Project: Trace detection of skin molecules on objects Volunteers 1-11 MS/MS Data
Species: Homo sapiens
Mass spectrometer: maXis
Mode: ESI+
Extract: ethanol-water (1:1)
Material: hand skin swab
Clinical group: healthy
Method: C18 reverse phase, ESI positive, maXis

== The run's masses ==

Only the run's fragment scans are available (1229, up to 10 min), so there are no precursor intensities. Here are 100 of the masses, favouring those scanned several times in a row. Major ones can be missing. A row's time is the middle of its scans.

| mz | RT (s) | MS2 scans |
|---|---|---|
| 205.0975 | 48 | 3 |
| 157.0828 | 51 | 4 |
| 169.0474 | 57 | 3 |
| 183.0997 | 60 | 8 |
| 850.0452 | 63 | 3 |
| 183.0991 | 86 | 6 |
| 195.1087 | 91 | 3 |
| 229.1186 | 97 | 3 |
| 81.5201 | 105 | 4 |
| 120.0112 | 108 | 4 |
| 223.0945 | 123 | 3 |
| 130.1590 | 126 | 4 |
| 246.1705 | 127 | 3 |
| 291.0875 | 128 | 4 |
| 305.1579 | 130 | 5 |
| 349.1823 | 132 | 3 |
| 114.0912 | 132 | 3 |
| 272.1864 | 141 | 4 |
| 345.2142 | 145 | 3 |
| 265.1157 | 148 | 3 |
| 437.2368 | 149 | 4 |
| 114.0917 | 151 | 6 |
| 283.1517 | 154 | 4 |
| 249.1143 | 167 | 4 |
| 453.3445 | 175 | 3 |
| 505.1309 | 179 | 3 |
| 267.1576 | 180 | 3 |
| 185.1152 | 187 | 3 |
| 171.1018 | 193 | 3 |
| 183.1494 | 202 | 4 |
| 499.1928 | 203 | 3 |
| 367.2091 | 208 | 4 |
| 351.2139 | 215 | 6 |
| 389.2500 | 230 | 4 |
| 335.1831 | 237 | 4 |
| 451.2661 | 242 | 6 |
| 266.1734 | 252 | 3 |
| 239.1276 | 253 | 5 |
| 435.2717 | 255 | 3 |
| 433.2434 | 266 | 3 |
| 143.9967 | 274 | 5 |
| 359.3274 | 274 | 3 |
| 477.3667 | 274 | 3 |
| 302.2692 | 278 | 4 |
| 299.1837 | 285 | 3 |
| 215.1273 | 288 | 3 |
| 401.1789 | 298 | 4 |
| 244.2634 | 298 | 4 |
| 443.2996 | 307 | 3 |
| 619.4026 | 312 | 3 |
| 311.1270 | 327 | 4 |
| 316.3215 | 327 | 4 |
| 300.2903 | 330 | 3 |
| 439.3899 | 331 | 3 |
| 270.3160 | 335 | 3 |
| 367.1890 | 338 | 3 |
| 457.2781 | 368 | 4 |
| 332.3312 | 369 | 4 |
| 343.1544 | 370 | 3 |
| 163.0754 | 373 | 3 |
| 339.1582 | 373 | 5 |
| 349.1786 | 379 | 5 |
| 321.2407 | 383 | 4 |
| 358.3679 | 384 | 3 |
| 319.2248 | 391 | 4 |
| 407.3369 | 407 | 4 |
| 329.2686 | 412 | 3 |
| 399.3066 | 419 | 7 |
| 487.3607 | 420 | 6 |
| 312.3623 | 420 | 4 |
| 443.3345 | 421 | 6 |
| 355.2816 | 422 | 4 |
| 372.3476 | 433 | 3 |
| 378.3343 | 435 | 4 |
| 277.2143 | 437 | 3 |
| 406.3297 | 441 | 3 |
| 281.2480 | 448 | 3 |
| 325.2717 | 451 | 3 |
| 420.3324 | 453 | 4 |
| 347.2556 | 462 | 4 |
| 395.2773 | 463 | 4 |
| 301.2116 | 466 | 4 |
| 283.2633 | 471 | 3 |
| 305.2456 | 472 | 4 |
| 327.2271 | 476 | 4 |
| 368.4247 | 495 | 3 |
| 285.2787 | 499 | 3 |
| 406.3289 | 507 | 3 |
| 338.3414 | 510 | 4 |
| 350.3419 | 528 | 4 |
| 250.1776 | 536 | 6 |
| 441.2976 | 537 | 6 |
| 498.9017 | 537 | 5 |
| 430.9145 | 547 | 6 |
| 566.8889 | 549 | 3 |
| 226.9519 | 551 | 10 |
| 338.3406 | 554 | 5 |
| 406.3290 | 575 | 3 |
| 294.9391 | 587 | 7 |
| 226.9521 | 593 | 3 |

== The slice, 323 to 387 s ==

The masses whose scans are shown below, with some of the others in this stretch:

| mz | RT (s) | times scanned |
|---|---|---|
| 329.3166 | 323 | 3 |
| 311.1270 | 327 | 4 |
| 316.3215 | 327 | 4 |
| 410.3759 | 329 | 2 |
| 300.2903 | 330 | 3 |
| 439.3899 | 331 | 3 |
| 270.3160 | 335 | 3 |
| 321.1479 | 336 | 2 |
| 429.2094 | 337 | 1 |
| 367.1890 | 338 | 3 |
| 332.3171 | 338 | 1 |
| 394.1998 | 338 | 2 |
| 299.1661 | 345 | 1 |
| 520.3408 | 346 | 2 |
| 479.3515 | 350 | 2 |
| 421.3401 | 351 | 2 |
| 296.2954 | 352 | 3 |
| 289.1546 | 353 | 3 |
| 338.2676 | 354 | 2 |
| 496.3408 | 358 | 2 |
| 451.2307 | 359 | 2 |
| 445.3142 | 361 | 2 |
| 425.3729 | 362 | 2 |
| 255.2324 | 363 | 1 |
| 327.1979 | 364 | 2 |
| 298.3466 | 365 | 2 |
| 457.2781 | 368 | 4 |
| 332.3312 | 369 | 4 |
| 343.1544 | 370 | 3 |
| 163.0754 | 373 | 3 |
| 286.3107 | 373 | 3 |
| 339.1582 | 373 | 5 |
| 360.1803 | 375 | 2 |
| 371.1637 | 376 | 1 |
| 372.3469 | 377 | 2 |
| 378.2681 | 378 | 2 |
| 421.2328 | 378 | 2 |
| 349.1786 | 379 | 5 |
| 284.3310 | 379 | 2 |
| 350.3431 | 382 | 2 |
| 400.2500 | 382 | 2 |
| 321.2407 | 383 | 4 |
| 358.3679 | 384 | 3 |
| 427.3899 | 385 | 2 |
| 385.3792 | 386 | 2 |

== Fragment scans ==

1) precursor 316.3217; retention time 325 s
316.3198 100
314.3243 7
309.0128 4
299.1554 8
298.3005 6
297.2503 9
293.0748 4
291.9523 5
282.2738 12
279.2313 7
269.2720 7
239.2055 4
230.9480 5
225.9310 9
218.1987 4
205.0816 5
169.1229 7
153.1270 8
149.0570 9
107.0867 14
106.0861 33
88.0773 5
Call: Ion formula probably C19H42NO2+. This scan alone may not settle the call.

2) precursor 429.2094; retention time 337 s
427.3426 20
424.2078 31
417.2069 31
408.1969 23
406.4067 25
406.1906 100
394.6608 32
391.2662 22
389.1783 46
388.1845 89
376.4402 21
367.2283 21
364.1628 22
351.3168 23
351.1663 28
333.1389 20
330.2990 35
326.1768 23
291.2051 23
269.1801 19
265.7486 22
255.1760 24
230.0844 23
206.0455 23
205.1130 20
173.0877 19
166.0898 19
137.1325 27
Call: Fragments with one fitting formula: 137.1325 C10H17+. Formula: undetermined. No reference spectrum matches.

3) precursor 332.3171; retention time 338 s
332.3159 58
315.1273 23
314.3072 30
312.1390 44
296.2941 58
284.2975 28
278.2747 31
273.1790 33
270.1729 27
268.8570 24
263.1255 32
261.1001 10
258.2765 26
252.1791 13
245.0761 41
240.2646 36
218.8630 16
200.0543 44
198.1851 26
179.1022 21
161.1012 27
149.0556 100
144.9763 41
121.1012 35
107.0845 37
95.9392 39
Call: Neutral losses: 2 H2O to 296.2941. Fragments with one fitting formula: 121.1012 C9H13+. Formula: undetermined. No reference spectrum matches.

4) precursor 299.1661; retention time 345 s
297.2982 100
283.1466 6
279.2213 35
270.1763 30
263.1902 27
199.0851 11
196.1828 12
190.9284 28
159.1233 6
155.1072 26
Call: Fragments with one fitting formula: 159.1233 C6H15N4O+, 155.1072 C9H15O2+. Formula: undetermined. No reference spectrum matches.

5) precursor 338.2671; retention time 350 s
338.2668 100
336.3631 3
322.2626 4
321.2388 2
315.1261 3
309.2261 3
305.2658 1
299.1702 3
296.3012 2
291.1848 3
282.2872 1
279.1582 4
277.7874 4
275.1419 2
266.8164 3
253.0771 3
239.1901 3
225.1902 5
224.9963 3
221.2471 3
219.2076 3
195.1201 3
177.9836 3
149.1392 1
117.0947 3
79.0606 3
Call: Neutral losses: NH3 to 321.2388. Ion formula probably C18H37NNaO3+. This ion alone may not settle the call.

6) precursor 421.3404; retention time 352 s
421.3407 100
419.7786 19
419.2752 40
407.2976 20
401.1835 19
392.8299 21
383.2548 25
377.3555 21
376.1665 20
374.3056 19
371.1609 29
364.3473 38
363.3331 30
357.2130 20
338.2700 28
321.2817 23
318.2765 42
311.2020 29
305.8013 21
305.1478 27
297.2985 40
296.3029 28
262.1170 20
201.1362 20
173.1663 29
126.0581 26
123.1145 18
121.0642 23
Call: Ion formula probably C23H46N2NaO3+. This scan alone may not settle the call.

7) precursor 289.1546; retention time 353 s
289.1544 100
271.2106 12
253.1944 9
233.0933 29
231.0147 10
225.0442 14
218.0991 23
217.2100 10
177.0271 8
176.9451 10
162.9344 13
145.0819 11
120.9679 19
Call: Ion formula probably C12H27NaO4P+. This ion alone may not settle the call.

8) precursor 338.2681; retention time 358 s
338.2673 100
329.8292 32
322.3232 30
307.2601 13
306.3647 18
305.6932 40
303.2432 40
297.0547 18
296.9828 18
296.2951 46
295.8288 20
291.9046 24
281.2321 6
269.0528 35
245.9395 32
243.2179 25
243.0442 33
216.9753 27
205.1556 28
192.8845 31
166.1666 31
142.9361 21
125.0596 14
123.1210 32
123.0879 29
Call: Ion formula probably C18H37NNaO3+. This ion alone may not settle the call. Much of the strong signal is not assigned to this ion.

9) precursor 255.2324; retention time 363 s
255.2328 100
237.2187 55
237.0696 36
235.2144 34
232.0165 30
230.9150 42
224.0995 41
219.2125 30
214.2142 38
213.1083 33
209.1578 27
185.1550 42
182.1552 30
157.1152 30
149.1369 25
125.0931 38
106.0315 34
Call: Neutral losses: H2O to 237.2187. Ion formula probably C16H31O2+. This spectrum alone may not be enough to confirm it. Much of the strong signal is not assigned to this ion.

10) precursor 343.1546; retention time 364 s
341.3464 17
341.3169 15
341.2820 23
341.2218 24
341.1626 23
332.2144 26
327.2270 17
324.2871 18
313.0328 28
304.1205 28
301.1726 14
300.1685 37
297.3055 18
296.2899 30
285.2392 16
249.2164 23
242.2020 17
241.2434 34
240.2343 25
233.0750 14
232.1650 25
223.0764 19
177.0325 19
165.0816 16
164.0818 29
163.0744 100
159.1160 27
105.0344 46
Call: Ion formula probably C20H23O5+. This scan alone may not settle the call. Much of the strong signal is not assigned to this ion.

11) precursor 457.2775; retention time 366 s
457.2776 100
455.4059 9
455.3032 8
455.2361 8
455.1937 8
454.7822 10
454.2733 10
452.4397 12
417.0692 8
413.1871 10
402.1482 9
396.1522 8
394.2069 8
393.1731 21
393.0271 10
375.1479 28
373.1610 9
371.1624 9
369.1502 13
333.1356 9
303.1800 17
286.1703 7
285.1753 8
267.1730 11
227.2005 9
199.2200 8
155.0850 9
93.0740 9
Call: Fragments with one fitting formula: 155.0850 C12H11+. Formula: undetermined. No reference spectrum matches.

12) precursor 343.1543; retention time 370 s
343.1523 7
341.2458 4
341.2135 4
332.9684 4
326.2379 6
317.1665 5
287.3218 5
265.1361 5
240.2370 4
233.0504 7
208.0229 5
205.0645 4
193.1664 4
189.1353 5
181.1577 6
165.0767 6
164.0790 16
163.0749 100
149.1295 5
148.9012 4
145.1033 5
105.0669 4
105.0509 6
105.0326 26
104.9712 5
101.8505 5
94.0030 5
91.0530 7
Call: Ion formula probably C18H24NaO5+.

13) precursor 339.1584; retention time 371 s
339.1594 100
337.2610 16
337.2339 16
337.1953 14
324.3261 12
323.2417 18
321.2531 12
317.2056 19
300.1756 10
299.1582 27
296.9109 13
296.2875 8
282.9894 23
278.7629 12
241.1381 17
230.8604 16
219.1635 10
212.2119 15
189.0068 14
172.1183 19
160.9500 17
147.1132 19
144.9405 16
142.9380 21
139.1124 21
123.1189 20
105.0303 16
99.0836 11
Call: Fragments with one fitting formula: 172.1183 C6H14N5O+, 139.1124 C9H15O+. Formula: undetermined. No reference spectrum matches.

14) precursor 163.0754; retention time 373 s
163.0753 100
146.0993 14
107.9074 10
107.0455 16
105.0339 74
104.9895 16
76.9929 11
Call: Ion formula probably C10H11O2+. This scan alone may not settle the call.
Chance of each structure:
  27% Allyl benzoate, C=CCOC(=O)c1ccccc1 as [M+H]+
  8% Benzoylacetone, CC(=O)CC(=O)c1ccccc1 as [M+H]+
  4% 3-hydroxypropyl benzoate, O=C(OCCCO)c1ccccc1 as [M+H-H2O]+
  61% other

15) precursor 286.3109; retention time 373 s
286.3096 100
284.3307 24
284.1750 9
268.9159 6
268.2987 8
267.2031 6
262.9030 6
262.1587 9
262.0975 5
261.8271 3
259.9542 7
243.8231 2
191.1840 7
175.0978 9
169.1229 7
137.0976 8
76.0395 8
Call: Neutral losses: H2O to 268.2987. Fragments with one fitting formula: 76.0395 C2H6NO2+. Formula: undetermined. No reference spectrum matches.

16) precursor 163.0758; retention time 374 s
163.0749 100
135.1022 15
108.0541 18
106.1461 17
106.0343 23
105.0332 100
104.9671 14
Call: Ion formula probably C10H11O2+. This scan alone may not settle the call.
Chance of each structure:
  24% Allyl benzoate, C=CCOC(=O)c1ccccc1 as [M+H]+
  7% Benzoylacetone, CC(=O)CC(=O)c1ccccc1 as [M+H]+
  4% 3-hydroxypropyl benzoate, O=C(OCCCO)c1ccccc1 as [M+H-H2O]+
  65% other

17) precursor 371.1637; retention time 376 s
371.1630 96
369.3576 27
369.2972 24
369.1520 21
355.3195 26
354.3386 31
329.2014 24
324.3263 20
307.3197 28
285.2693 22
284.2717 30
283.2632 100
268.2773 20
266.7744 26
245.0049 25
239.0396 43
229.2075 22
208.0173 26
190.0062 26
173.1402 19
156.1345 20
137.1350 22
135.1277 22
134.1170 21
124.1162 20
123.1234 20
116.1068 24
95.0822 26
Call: Fragments with one fitting formula: 134.1170 C6H16NO2+. Formula: undetermined. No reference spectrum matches.

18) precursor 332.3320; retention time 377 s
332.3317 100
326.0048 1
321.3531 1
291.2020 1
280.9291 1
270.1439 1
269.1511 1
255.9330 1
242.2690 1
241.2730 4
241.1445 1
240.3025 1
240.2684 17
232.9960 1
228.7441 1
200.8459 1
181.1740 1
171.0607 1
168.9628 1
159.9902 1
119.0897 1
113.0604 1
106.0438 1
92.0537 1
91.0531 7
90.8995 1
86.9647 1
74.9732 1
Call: [M]+ of C23H42N; a weak lead is Benzyl-dimethyl-tetradecylammonium, CCCCCCCCCCCCCC[N+](C)(C)Cc1ccccc1 or something close to it. Likely class: Benzene and substituted derivatives. This scan alone may not settle the call.

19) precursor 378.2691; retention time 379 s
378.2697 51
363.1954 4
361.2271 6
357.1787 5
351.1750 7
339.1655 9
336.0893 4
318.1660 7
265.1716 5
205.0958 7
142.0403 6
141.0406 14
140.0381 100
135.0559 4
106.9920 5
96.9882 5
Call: Ion formula probably C19H40NO4S+.
Chance of each structure for C19H39NO4S [M+H]+:
  44% 2-[hexadecanoyl(methyl)amino]ethanesulfonic acid, CCCCCCCCCCCCCCCC(=O)N(C)CCS(=O)(=O)O
  56% other

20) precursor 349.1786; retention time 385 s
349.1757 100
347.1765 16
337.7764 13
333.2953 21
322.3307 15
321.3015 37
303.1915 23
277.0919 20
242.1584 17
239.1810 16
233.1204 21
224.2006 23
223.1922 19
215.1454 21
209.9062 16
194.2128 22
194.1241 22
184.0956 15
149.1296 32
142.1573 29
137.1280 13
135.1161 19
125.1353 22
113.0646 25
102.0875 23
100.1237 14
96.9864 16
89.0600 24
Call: Fragments with one fitting formula: 135.1161 C10H15+, 89.0600 C4H9O2+. Possible markers: 89.0600 (polyethylene glycol unit). Formula: undetermined. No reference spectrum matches.

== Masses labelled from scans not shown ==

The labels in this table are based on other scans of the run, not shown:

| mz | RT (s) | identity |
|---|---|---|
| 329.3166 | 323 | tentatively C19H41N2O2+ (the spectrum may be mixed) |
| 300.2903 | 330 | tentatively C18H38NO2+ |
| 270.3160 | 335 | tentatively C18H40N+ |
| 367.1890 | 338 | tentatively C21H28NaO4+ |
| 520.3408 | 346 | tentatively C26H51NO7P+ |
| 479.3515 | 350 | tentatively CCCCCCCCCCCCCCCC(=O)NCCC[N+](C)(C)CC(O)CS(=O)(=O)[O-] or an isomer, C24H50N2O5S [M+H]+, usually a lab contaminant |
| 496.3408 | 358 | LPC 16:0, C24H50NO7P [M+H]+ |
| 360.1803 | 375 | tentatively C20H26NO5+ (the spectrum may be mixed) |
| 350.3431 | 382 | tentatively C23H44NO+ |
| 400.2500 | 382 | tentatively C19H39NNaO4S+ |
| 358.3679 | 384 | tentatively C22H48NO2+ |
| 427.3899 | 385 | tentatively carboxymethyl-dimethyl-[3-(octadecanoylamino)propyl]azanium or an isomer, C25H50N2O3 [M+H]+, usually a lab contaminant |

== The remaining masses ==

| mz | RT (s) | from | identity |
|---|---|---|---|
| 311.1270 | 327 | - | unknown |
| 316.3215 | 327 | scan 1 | tentatively C19H42NO2+ |
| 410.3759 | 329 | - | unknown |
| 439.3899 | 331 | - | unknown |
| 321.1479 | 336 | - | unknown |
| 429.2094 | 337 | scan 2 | unknown |
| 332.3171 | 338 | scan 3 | unknown |
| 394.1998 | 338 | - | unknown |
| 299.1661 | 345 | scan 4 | unknown |
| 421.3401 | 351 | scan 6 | tentatively C23H46N2NaO3+ |
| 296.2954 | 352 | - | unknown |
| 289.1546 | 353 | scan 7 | tentatively C12H27NaO4P+ |
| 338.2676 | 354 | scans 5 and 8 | tentatively C18H37NNaO3+ |
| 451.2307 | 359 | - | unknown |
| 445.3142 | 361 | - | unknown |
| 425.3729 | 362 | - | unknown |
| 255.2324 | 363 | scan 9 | tentatively C16H31O2+ (the spectrum may be mixed) |
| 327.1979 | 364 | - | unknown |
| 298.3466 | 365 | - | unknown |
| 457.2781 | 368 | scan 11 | unknown |
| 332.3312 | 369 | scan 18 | tentatively Benzyl-dimethyl-tetradecylammonium or an isomer, C23H42N [M]+, usually a lab contaminant |
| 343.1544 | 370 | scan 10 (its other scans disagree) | tentatively C20H23O5+ (the spectrum may be mixed) |
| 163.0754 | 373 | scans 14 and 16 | tentatively C10H11O2+ |
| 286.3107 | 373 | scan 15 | unknown |
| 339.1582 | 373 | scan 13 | unknown |
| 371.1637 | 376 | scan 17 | unknown |
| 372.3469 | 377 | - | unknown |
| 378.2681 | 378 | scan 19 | tentatively C19H40NO4S+ |
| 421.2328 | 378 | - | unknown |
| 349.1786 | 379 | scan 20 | unknown |
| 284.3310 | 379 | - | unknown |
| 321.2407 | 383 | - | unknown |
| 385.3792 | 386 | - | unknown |